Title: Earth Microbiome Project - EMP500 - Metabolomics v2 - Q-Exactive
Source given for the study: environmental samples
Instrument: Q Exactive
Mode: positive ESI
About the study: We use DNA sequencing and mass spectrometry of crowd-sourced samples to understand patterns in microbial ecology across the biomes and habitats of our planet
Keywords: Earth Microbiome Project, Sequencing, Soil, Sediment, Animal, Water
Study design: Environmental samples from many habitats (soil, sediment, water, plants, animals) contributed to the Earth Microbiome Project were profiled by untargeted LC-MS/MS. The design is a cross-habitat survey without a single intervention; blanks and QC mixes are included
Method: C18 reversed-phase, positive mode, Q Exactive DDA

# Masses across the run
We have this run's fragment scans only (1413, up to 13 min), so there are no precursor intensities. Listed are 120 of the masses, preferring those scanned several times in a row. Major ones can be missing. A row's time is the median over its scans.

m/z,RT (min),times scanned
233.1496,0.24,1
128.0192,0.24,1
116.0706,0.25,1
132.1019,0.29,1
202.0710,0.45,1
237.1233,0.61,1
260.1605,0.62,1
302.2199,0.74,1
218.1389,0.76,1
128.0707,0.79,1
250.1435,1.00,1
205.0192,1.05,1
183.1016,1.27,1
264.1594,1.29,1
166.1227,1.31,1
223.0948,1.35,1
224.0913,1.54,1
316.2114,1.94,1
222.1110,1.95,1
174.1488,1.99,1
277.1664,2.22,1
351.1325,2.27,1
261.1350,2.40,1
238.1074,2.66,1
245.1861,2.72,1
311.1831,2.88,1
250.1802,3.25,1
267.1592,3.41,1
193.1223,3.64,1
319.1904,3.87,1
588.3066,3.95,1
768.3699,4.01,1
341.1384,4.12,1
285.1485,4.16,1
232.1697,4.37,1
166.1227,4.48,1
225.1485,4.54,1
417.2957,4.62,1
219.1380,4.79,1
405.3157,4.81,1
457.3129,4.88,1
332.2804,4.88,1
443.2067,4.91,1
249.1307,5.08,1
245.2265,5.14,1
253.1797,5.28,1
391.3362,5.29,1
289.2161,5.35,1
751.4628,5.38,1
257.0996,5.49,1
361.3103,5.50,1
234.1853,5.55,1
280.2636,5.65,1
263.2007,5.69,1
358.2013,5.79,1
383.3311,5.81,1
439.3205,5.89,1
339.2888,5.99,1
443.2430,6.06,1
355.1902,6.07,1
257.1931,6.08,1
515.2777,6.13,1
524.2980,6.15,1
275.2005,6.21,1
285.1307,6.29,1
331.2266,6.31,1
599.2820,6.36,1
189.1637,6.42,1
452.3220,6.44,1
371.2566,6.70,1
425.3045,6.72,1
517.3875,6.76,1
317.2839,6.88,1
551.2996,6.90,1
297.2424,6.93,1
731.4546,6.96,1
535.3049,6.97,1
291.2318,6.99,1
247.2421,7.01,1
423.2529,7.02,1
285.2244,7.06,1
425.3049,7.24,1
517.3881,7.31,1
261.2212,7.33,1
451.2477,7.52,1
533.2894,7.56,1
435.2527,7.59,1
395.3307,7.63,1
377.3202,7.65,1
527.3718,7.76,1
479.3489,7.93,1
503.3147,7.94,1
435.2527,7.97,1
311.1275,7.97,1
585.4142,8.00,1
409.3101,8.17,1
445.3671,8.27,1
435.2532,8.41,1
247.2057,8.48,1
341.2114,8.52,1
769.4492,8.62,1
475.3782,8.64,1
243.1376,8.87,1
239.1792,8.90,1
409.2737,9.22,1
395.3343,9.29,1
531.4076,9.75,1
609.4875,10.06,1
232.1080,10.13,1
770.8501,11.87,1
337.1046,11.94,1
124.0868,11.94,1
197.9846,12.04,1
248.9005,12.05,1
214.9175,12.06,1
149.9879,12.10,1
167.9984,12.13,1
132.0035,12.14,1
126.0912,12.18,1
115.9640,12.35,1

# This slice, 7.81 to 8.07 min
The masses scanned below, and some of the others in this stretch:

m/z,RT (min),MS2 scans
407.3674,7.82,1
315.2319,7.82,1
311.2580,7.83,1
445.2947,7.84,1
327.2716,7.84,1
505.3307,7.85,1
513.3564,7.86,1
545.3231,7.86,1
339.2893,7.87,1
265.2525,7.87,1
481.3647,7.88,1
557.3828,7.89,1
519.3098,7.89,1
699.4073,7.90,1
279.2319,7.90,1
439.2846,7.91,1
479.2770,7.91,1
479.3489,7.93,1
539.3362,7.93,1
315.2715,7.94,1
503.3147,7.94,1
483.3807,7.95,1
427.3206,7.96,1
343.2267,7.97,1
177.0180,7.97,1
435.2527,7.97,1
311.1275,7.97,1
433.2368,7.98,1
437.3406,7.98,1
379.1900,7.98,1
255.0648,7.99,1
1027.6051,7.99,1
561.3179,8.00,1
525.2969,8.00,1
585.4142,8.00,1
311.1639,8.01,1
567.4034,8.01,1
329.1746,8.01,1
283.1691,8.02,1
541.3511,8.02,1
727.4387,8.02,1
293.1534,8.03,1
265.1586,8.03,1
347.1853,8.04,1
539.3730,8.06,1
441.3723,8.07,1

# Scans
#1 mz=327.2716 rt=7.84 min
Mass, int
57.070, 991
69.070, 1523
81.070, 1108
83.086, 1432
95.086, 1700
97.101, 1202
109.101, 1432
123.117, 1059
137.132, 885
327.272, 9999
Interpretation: Fragments with one fitting formula: 137.132 C10H17+, 123.117 C9H15+, 109.101 C8H13+, 97.101 C7H13+, 95.086 C7H11+, 83.086 C6H11+, 81.070 C6H9+, 69.070 C5H9+. Ranked ion formulas (unconfirmed): C20H39OS+ 0.09. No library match.

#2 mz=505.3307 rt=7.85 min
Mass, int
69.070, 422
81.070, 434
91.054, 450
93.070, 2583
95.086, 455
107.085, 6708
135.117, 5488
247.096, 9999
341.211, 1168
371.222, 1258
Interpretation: Ranked ion formulas (unconfirmed): C33H45O4+ 0.84. Under C33H45O4+: fragment formulas: 371.222 C23H31O4+, 341.211 C22H29O3+, 247.096 C14H15O4+, 107.085 C8H11+, 95.086 C7H11+, 93.070 C7H9+, 91.054 C7H7+, 81.070 C6H9+, 69.070 C5H9+. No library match.

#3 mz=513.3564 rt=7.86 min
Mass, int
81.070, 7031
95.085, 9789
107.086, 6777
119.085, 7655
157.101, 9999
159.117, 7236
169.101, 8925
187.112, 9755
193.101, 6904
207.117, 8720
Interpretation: Composition C32H49O5+; not identified further. Estimated probability 0.97.
Peaks:
81.070 C6H9+
95.085 C7H11+
107.086 C8H11+
119.085 C9H11+
157.101 C12H13+
169.101 C13H13+
187.112 C13H15O+
193.101 C15H13+
207.117 C16H15+

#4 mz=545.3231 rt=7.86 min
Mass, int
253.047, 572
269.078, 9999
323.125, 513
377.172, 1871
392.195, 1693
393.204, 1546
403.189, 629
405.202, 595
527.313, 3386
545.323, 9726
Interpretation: Precursor loses H2O to 527.313. Formula: undetermined. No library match.

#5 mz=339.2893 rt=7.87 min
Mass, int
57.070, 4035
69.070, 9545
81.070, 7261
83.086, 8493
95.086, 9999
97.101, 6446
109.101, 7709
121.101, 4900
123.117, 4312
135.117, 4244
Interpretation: Best ion formula, uncertain: C21H39O3+. This spectrum alone may not be enough to confirm it. Estimated probability 0.70.
Peaks:
57.070 C4H9+
69.070 C5H9+
81.070 C6H9+
83.086 C6H11+
95.086 C7H11+
97.101 C7H13+
109.101 C8H13+
123.117 C9H15+

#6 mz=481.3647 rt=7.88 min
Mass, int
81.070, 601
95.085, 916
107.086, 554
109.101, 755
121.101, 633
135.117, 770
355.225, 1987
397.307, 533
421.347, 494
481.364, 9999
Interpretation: Best ion formula, uncertain: C30H50NaO3+. Another ion of the same compound would help confirm this. Estimated probability 0.73.
Peaks:
81.070 C6H9+
95.085 C7H11+
107.086 C8H11+
109.101 C8H13+
355.225 C21H32NaO3+ (C9H18 lost)
397.307 C25H42NaO2+ (C5H8O lost)
421.347 C30H45O+
481.364 C30H50NaO3+ precursor

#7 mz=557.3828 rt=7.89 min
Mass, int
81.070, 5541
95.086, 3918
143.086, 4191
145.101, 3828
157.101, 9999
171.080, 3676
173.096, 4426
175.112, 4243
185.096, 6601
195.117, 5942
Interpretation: Best ion formula, uncertain: C34H53O6+. Estimated probability 0.85.
Candidates, with the chance of each:
CCCCCCCCCCCCCC(=O)OCC1=CC2C(=O)C3(C=C(C)C(=O)C3(O)C1O)C(C)CC1C2C1(C)C as [M+H]+ (in silico) 6%
CCCCCCCCCCCCCC(=O)OC12CC(C)C34OC35C=C(C)C(=O)C5(O)CC(CO)=CC4C1C2(C)C as [M+H]+ 6%
C=C(C)C12CC(C)C34OC(CCCCCCCCCCCCC)(OC1C3C=C(CO)CC1(O)C(=O)C(C)=CC14)O2 as [M+H]+ 5%
C=C1C(=O)C23C(OC(=O)CCCCCCCCCCCCC)C1CCC2C12COC3(O)C(O)C1C(C)(C)CCC2O as [M+H-H2O]+ 5%
none of these 78%
Peaks:
81.070 C6H9+
95.086 C7H11+
143.086 C11H11+
157.101 C12H13+
171.080 C12H11O+
173.096 C12H13O+
175.112 C12H15O+
185.096 C13H13O+
195.117 C15H15+

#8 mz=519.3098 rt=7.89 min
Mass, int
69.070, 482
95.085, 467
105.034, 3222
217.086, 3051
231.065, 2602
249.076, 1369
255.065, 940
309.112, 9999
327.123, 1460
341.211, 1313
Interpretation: Composition C33H43O5+; not identified further. Another ion of the same compound would help confirm this. Estimated probability 0.91.
Peaks:
69.070 C5H9+
95.085 C7H11+
105.034 C7H5O+
217.086 C13H13O3+
231.065 C13H11O4+
249.076 C13H13O5+
255.065 C15H11O4+
309.112 C19H17O4+
327.123 C19H19O5+ (C14H24 lost)
341.211 C22H29O3+ (C11H14O2 lost)

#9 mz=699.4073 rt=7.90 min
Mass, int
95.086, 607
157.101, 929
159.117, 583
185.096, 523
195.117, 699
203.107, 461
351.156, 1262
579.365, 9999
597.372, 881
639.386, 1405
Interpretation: Ion C38H60NaO10+, likely [M+Na]+ of C38H60O10; structure open. Estimated probability 0.96. Class: Prenol lipids.
Peaks:
95.086 C7H11+
157.101 C12H13+
185.096 C13H13O+
195.117 C15H15+
203.107 C13H15O2+
351.156 C20H24NaO4+
579.365 C34H52NaO6+ (C4H8O4 lost)
639.386 C36H56NaO8+ (C2H4O2 lost)

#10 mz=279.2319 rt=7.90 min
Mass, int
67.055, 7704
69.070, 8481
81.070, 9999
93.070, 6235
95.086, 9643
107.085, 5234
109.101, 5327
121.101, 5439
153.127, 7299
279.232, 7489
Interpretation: Composition C18H31O2+; not identified further. Estimated probability 1.00. Class: Fatty Acyls.
Peaks:
67.055 C5H7+
69.070 C5H9+
81.070 C6H9+ (C12H22O2 lost)
93.070 C7H9+ (C11H22O2 lost)
95.086 C7H11+ (C11H20O2 lost)
107.085 C8H11+ (C10H20O2 lost)
109.101 C8H13+ (C10H18O2 lost)
153.127 C10H17O+ (C8H14O lost)
279.232 C18H31O2+ precursor

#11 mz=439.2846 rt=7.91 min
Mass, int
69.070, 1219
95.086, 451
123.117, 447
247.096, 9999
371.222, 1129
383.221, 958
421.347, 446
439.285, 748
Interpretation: Ion C28H39O4+, likely [M+H]+ of C28H38O4; structure open. Estimated probability 0.72.
Peaks:
69.070 C5H9+
95.086 C7H11+
123.117 C9H15+
247.096 C14H15O4+ (C14H24 lost)
371.222 C23H31O4+ (C5H8 lost)
383.221 C24H31O4+ (C4H8 lost)
439.285 C28H39O4+ precursor

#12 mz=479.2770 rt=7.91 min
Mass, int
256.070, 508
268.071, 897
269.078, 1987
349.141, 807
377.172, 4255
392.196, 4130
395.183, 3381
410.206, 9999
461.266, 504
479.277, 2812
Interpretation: Best ion formula, uncertain: C28H40NaO5+. Another ion of the same compound would help confirm this. Estimated probability 0.58.
Peaks:
269.078 C14H14NaO4+
349.141 C20H22NaO4+ (C8H18O lost)
377.172 C22H26NaO4+ (C6H14O lost)
392.196 C23H29NaO4+•
395.183 C22H28NaO5+ (C6H12 lost)
410.206 C23H31NaO5+•
461.266 C28H38NaO4+ (H2O lost)
479.277 C28H40NaO5+ precursor

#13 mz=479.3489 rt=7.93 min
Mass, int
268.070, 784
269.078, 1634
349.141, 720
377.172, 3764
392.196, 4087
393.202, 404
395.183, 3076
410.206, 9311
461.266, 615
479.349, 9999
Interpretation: Best ion formula, uncertain: C30H48NaO3+. This scan alone may not settle the call. Some main peaks are unassigned, so the spectrum may be mixed.

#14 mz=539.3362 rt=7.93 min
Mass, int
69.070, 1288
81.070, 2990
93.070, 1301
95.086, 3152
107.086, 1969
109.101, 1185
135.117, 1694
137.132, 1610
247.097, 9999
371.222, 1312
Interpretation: Ranked ion formulas (unconfirmed): C33H47O6+ 0.81. Under C33H47O6+: assigned ions: 371.222 C23H31O4+, 247.097 C14H15O4+, 137.132 C10H17+, 109.101 C8H13+, 107.086 C8H11+, 95.086 C7H11+, 93.070 C7H9+, 81.070 C6H9+, 69.070 C5H9+. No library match. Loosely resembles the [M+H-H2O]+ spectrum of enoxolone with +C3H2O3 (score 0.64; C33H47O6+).

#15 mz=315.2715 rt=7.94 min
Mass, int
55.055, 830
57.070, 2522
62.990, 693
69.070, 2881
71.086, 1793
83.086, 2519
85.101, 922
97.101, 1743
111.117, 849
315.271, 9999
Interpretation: Fragments with one fitting formula: 111.117 C8H15+, 97.101 C7H13+, 85.101 C6H13+, 83.086 C6H11+, 71.086 C5H11+, 69.070 C5H9+. Formula: undetermined. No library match.

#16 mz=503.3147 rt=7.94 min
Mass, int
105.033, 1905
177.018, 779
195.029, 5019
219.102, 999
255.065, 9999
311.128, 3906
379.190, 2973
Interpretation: Best ion formula, uncertain: C33H43O4+. Estimated probability 0.83.
Peaks:
105.033 C7H5O+
177.018 C9H5O4+
219.102 C13H15O3+
255.065 C15H11O4+
311.128 C19H19O4+ (C14H24 lost)
379.190 C24H27O4+ (C9H16 lost)

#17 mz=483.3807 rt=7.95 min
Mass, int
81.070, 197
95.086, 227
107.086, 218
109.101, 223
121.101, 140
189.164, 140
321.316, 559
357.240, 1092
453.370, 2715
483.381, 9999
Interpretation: Best ion formula, uncertain: C30H52NaO3+. This scan alone may not settle the call. Estimated probability 0.70.
Peaks:
81.070 C6H9+
95.086 C7H11+
107.086 C8H11+
109.101 C8H13+
189.164 C14H21+
321.316 C22H41O+ (C8H11NaO2 lost)
357.240 C21H34NaO3+ (C9H18 lost)
453.370 C29H50NaO2+ (CH2O lost)
483.381 C30H52NaO3+ precursor

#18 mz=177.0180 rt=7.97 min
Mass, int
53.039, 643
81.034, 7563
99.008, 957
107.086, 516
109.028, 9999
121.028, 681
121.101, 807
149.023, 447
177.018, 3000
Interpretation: Composition C9H5O4+; not identified further. Estimated probability 0.99.
Peaks:
121.028 C7H5O2+ (C2O2 lost)
149.023 C8H5O3+ (CO lost)
177.018 C9H5O4+ precursor

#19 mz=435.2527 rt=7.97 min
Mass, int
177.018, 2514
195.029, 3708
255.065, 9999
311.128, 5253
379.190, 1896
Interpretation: Ion C28H35O4+, likely [M+H]+ of C28H34O4; structure open. Estimated probability 0.72.
Peaks:
177.018 C9H5O4+
255.065 C15H11O4+ (C13H24 lost)
311.128 C19H19O4+ (C9H16 lost)
379.190 C24H27O4+ (C4H8 lost)

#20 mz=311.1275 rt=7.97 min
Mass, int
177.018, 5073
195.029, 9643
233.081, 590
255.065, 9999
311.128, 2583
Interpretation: Best ion formula, uncertain: C19H19O4+. May be an in-source fragment. Estimated probability 0.87.
Peaks:
177.018 C9H5O4+ (C10H14 lost)
233.081 C13H13O4+ (C6H6 lost)
255.065 C15H11O4+ (C4H8 lost)
311.128 C19H19O4+ precursor

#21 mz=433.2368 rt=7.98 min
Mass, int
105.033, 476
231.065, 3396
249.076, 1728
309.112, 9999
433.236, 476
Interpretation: Ion C28H33O4+, likely [M+H]+ of C28H32O4; structure open. Estimated probability 0.89. Class: Benzene and substituted derivatives.
Candidates for C28H32O4 [M+H]+, with the chance of each:
C=C(C)C(CC=C(C)C)Cc1c(O)c2c(c(C(=O)c3ccccc3)c1O)OC(C)(C)C=C2 (in silico) 4%
CC(C)=CCCC(C)=CCc1c(O)c2c(c(C(=O)c3ccccc3)c1O)OC(C)(C)C=C2 (in silico) 4%
CC(C)=CCCC(C)=CCc1c(O)c(C(=O)c2ccccc2)c(O)c2c1OC(C)(C)C=C2 (in silico) 3%
none of these 89%
Peaks:
105.033 C7H5O+
231.065 C13H11O4+
309.112 C19H17O4+ (C9H16 lost)
433.236 C28H33O4+ precursor

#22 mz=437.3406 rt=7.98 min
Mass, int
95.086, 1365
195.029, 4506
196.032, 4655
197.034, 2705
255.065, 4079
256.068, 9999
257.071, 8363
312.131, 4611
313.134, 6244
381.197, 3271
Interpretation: Fragments with one fitting formula: 95.086 C7H11+. Formula: undetermined. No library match.

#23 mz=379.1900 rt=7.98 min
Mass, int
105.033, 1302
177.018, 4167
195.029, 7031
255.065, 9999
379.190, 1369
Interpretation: Best ion formula, uncertain: C24H27O4+. Estimated probability 0.51.
Peaks:
105.033 C7H5O+
177.018 C9H5O4+
255.065 C15H11O4+ (C9H16 lost)
379.190 C24H27O4+ precursor

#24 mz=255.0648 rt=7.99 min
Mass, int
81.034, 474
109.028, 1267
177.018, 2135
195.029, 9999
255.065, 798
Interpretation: Precursor loses C6H6 to 177.018. Fragments with one fitting formula: 109.028 C6H5O2+. Formula: undetermined. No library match.

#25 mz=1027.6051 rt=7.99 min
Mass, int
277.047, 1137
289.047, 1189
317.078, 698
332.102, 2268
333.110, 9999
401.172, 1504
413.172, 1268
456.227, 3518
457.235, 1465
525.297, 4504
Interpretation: Ion C66H84NaO8+, likely [2M+Na]+ of C33H42O4; structure open. Another ion of the same compound would help confirm this. Estimated probability 0.75.
Peaks:
277.047 C15H10NaO4+
289.047 C16H10NaO4+
317.078 C18H14NaO4+
332.102 C19H17NaO4+•
333.110 C19H18NaO4+
401.172 C24H26NaO4+
413.172 C25H26NaO4+
456.227 C28H33NaO4+•
457.235 C28H34NaO4+

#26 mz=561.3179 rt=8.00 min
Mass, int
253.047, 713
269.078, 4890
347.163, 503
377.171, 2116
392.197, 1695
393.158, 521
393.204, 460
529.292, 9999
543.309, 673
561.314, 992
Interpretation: Precursor loses CH4O to 529.292. Ranked ion formulas (unconfirmed): C28H50O9P+ 0.76; C33H46NaO6+ 0.16. If right, neutral C28H49O9P, [M+H]+. Under C28H50O9P+: fragment formulas: 543.309 C28H48O8P+, 529.292 C27H46O8P+, 393.204 C18H34O7P+, 377.171 C17H30O7P+, 347.163 C16H28O6P+, 269.078 C9H18O7P+, 253.047 C8H14O7P+. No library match.

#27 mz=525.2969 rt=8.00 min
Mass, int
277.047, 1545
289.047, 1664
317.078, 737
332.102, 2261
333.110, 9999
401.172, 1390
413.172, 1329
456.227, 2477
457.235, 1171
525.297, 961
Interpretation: Comes out with scan 25, and together they fit one molecule, C33H42O4, as [2M+Na]+ there and [M+Na]+ here. That would make the ion C33H42NaO4+.
Peaks:
277.047 C15H10NaO4+
289.047 C16H10NaO4+
317.078 C18H14NaO4+
332.102 C19H17NaO4+•
333.110 C19H18NaO4+ (C14H24 lost)
401.172 C24H26NaO4+ (C9H16 lost)
413.172 C25H26NaO4+ (C8H16 lost)
456.227 C28H33NaO4+•
457.235 C28H34NaO4+ (C5H8 lost)
525.297 C33H42NaO4+ precursor

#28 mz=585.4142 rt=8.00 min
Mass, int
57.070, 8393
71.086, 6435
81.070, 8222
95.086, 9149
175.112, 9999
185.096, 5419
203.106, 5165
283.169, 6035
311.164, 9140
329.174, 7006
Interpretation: Best ion formula, uncertain: C36H57O6+. Another ion of the same compound would help confirm this. Estimated probability 0.87.
Peaks:
57.070 C4H9+
71.086 C5H11+
81.070 C6H9+
95.086 C7H11+
175.112 C12H15O+
185.096 C13H13O+
203.106 C13H15O2+
283.169 C19H23O2+
311.164 C20H23O3+
329.174 C20H25O4+

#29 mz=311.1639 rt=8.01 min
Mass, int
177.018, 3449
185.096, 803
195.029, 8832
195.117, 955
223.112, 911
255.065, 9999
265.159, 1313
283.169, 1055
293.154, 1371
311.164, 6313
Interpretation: Composition C20H23O3+; not identified further. May be an in-source fragment. Some main peaks are unassigned, so the spectrum may be mixed.

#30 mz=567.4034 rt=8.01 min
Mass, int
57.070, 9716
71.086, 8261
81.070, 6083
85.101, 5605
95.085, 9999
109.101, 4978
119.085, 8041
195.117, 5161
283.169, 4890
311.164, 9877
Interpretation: Composition C36H55O5+; not identified further. Estimated probability 0.95.
Peaks:
57.070 C4H9+
71.086 C5H11+
81.070 C6H9+
85.101 C6H13+
95.085 C7H11+
109.101 C8H13+
119.085 C9H11+
195.117 C15H15+
283.169 C19H23O2+
311.164 C20H23O3+

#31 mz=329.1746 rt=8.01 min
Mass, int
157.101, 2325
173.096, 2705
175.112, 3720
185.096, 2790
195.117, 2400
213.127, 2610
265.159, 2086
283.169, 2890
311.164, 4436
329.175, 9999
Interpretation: Composition C20H25O4+; not identified further. Estimated probability 1.00.
Peaks:
157.101 C12H13+ (C8H12O4 lost)
173.096 C12H13O+ (C8H12O3 lost)
175.112 C12H15O+ (C8H10O3 lost)
185.096 C13H13O+ (C7H12O3 lost)
195.117 C15H15+ (C5H10O4 lost)
213.127 C15H17O+ (C5H8O3 lost)
265.159 C19H21O+ (CH2O2 + H2O lost)
283.169 C19H23O2+ (CH2O2 lost)
311.164 C20H23O3+ (H2O lost)
329.175 C20H25O4+ precursor

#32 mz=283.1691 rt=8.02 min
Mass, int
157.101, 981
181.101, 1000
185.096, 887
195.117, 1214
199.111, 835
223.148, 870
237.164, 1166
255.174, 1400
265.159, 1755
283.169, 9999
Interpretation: Composition C19H23O2+; not identified further. Estimated probability 1.00.
Peaks:
157.101 C12H13+ (C7H10O2 lost)
181.101 C14H13+ (C5H10O2 lost)
185.096 C13H13O+ (C6H10O lost)
195.117 C15H15+ (C4H8O2 lost)
199.111 C14H15O+ (C5H8O lost)
223.148 C17H19+ (C2H4O2 lost)
237.164 C18H21+ (CH2O2 lost)
255.174 C18H23O+ (CO lost)
265.159 C19H21O+ (H2O lost)
283.169 C19H23O2+ precursor

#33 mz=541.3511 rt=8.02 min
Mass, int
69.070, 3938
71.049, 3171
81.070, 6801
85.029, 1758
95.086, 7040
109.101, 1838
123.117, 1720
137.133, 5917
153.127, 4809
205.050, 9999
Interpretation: Best ion formula, uncertain: C33H49O6+. Estimated probability 0.70.
Peaks:
69.070 C5H9+
71.049 C4H7O+
81.070 C6H9+
85.029 C4H5O2+
95.086 C7H11+
109.101 C8H13+
123.117 C9H15+
137.133 C10H17+
153.127 C10H17O+
205.050 C11H9O4+

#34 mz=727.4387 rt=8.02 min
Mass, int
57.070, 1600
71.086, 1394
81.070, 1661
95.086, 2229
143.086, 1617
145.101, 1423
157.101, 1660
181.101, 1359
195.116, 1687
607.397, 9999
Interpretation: Tentatively C=CC(=CCC1(C)C(C)C(O)C(OC(=O)CCCCCCCCCCCCCCC)C23C(=CC(O)CC12)C(OC(C)=O)OC3OC(C)=O)CO or a related isomer (C40H64O10, [M+Na]+). Estimated probability 0.50.
Candidates for C40H64O10 [M+Na]+, with the chance of each:
C=CC(=CCC1(C)C(C)C(O)C(OC(=O)CCCCCCCCCCCCCCC)C23C(=CC(O)CC12)C(OC(C)=O)OC3OC(C)=O)CO 9%
C=CC(=CCC1(C)C(C)C(OC(=O)CCCCCCCCCCCCCCC)C(O)C23C(=CC(O)CC12)C(OC(C)=O)OC3OC(C)=O)CO 9%
none of these 82%
Peaks:
57.070 C4H9+
71.086 C5H11+
81.070 C6H9+
95.086 C7H11+
143.086 C11H11+
157.101 C12H13+
181.101 C14H13+
195.116 C15H15+
607.397 C36H56NaO6+ (C4H8O4 lost)

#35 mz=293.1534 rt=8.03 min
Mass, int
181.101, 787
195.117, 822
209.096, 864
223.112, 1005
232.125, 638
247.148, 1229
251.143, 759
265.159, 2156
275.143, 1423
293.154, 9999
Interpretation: Composition C20H21O2+; not identified further. Estimated probability 0.99.
Peaks:
181.101 C14H13+ (C6H8O2 lost)
195.117 C15H15+ (C5H6O2 lost)
209.096 C15H13O+ (C5H8O lost)
223.112 C16H15O+ (C4H6O lost)
232.125 C18H16+•
247.148 C19H19+ (CH2O2 lost)
251.143 C18H19O+ (C2H2O lost)
265.159 C19H21O+ (CO lost)
275.143 C20H19O+ (H2O lost)
293.154 C20H21O2+ precursor

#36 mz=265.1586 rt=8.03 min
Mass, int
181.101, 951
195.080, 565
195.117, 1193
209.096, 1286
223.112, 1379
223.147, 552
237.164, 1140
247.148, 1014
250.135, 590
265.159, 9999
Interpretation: Composition C19H21O+; not identified further. Estimated probability 0.99.
Peaks:
181.101 C14H13+ (C5H8O lost)
195.080 C14H11O+ (C5H10 lost)
195.117 C15H15+ (C4H6O lost)
209.096 C15H13O+ (C4H8 lost)
223.112 C16H15O+ (C3H6 lost)
237.164 C18H21+ (CO lost)
247.148 C19H19+ (H2O lost)
250.135 C18H18O+•
265.159 C19H21O+ precursor

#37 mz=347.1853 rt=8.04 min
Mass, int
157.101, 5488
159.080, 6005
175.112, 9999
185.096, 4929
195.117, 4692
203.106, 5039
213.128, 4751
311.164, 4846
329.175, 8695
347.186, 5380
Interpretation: Composition C20H27O5+; not identified further. Estimated probability 1.00.
Peaks:
157.101 C12H13+ (C8H14O5 lost)
159.080 C11H11O+ (C9H16O4 lost)
175.112 C12H15O+ (C8H12O4 lost)
185.096 C13H13O+ (C7H14O4 lost)
195.117 C15H15+ (C5H12O5 lost)
203.106 C13H15O2+ (C7H12O3 lost)
213.128 C15H17O+ (C5H10O4 lost)
311.164 C20H23O3+ (2 H2O lost)
329.175 C20H25O4+ (H2O lost)
347.186 C20H27O5+ precursor

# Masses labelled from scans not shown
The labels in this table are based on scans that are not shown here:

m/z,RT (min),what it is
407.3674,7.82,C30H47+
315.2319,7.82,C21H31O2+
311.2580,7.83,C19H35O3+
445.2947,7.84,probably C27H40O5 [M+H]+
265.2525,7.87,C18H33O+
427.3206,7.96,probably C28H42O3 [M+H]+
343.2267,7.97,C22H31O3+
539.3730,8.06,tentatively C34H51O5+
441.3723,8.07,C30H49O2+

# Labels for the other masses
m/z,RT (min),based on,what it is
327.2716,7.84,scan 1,not assigned
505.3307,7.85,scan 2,not assigned
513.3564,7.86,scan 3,C32H49O5+
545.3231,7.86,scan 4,not assigned
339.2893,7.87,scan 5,tentatively C21H39O3+
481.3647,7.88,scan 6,tentatively C30H50NaO3+
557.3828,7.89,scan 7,tentatively C34H53O6+
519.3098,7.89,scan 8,probably C33H43O5+
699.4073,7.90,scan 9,probably C38H60O10 [M+Na]+
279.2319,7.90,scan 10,C18H31O2+
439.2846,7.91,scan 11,probably C28H38O4 [M+H]+
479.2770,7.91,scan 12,tentatively C28H40NaO5+
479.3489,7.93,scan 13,tentatively C30H48NaO3+ (the spectrum may be mixed)
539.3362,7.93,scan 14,not assigned
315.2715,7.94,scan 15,not assigned
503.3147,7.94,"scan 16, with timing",probably [M+H]+ of the molecule that gives 525.2969 (C33H42O4)
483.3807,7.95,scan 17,tentatively C30H52NaO3+
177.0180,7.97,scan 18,C9H5O4+
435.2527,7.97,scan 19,probably C28H34O4 [M+H]+
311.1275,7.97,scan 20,tentatively C19H19O4+
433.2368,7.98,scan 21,probably C28H32O4 [M+H]+
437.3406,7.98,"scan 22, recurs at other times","not assigned (perhaps background, or a peak's tail)"
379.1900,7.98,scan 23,tentatively C24H27O4+
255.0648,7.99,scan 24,not assigned
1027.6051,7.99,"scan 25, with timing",probably [2M+Na]+ of the molecule that gives 525.2969 (C33H42O4)
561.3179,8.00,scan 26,not assigned
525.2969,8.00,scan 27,probably C33H42O4 [M+Na]+
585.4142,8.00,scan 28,tentatively C36H57O6+
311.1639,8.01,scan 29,probably C20H23O3+ (the spectrum may be mixed)
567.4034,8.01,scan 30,C36H55O5+
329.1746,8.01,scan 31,C20H25O4+
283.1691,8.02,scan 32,C19H23O2+
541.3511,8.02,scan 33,tentatively C33H49O6+
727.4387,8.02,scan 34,"tentatively C=CC(=CCC1(C)C(C)C(O)C(OC(=O)CCCCCCCCCCCCCCC)C23C(=CC(O)CC12)C(OC(C)=O)OC3OC(C)=O)CO or an isomer, C40H64O10 [M+Na]+"
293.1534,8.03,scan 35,C20H21O2+
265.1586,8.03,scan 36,C19H21O+
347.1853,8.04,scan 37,C20H27O5+

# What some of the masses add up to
- At 8.00 min, 3 masses probably come from one molecule, C33H42O4: 525.2969 [M+Na]+, 503.3147 [M+H]+ and 1027.6051 [2M+Na]+.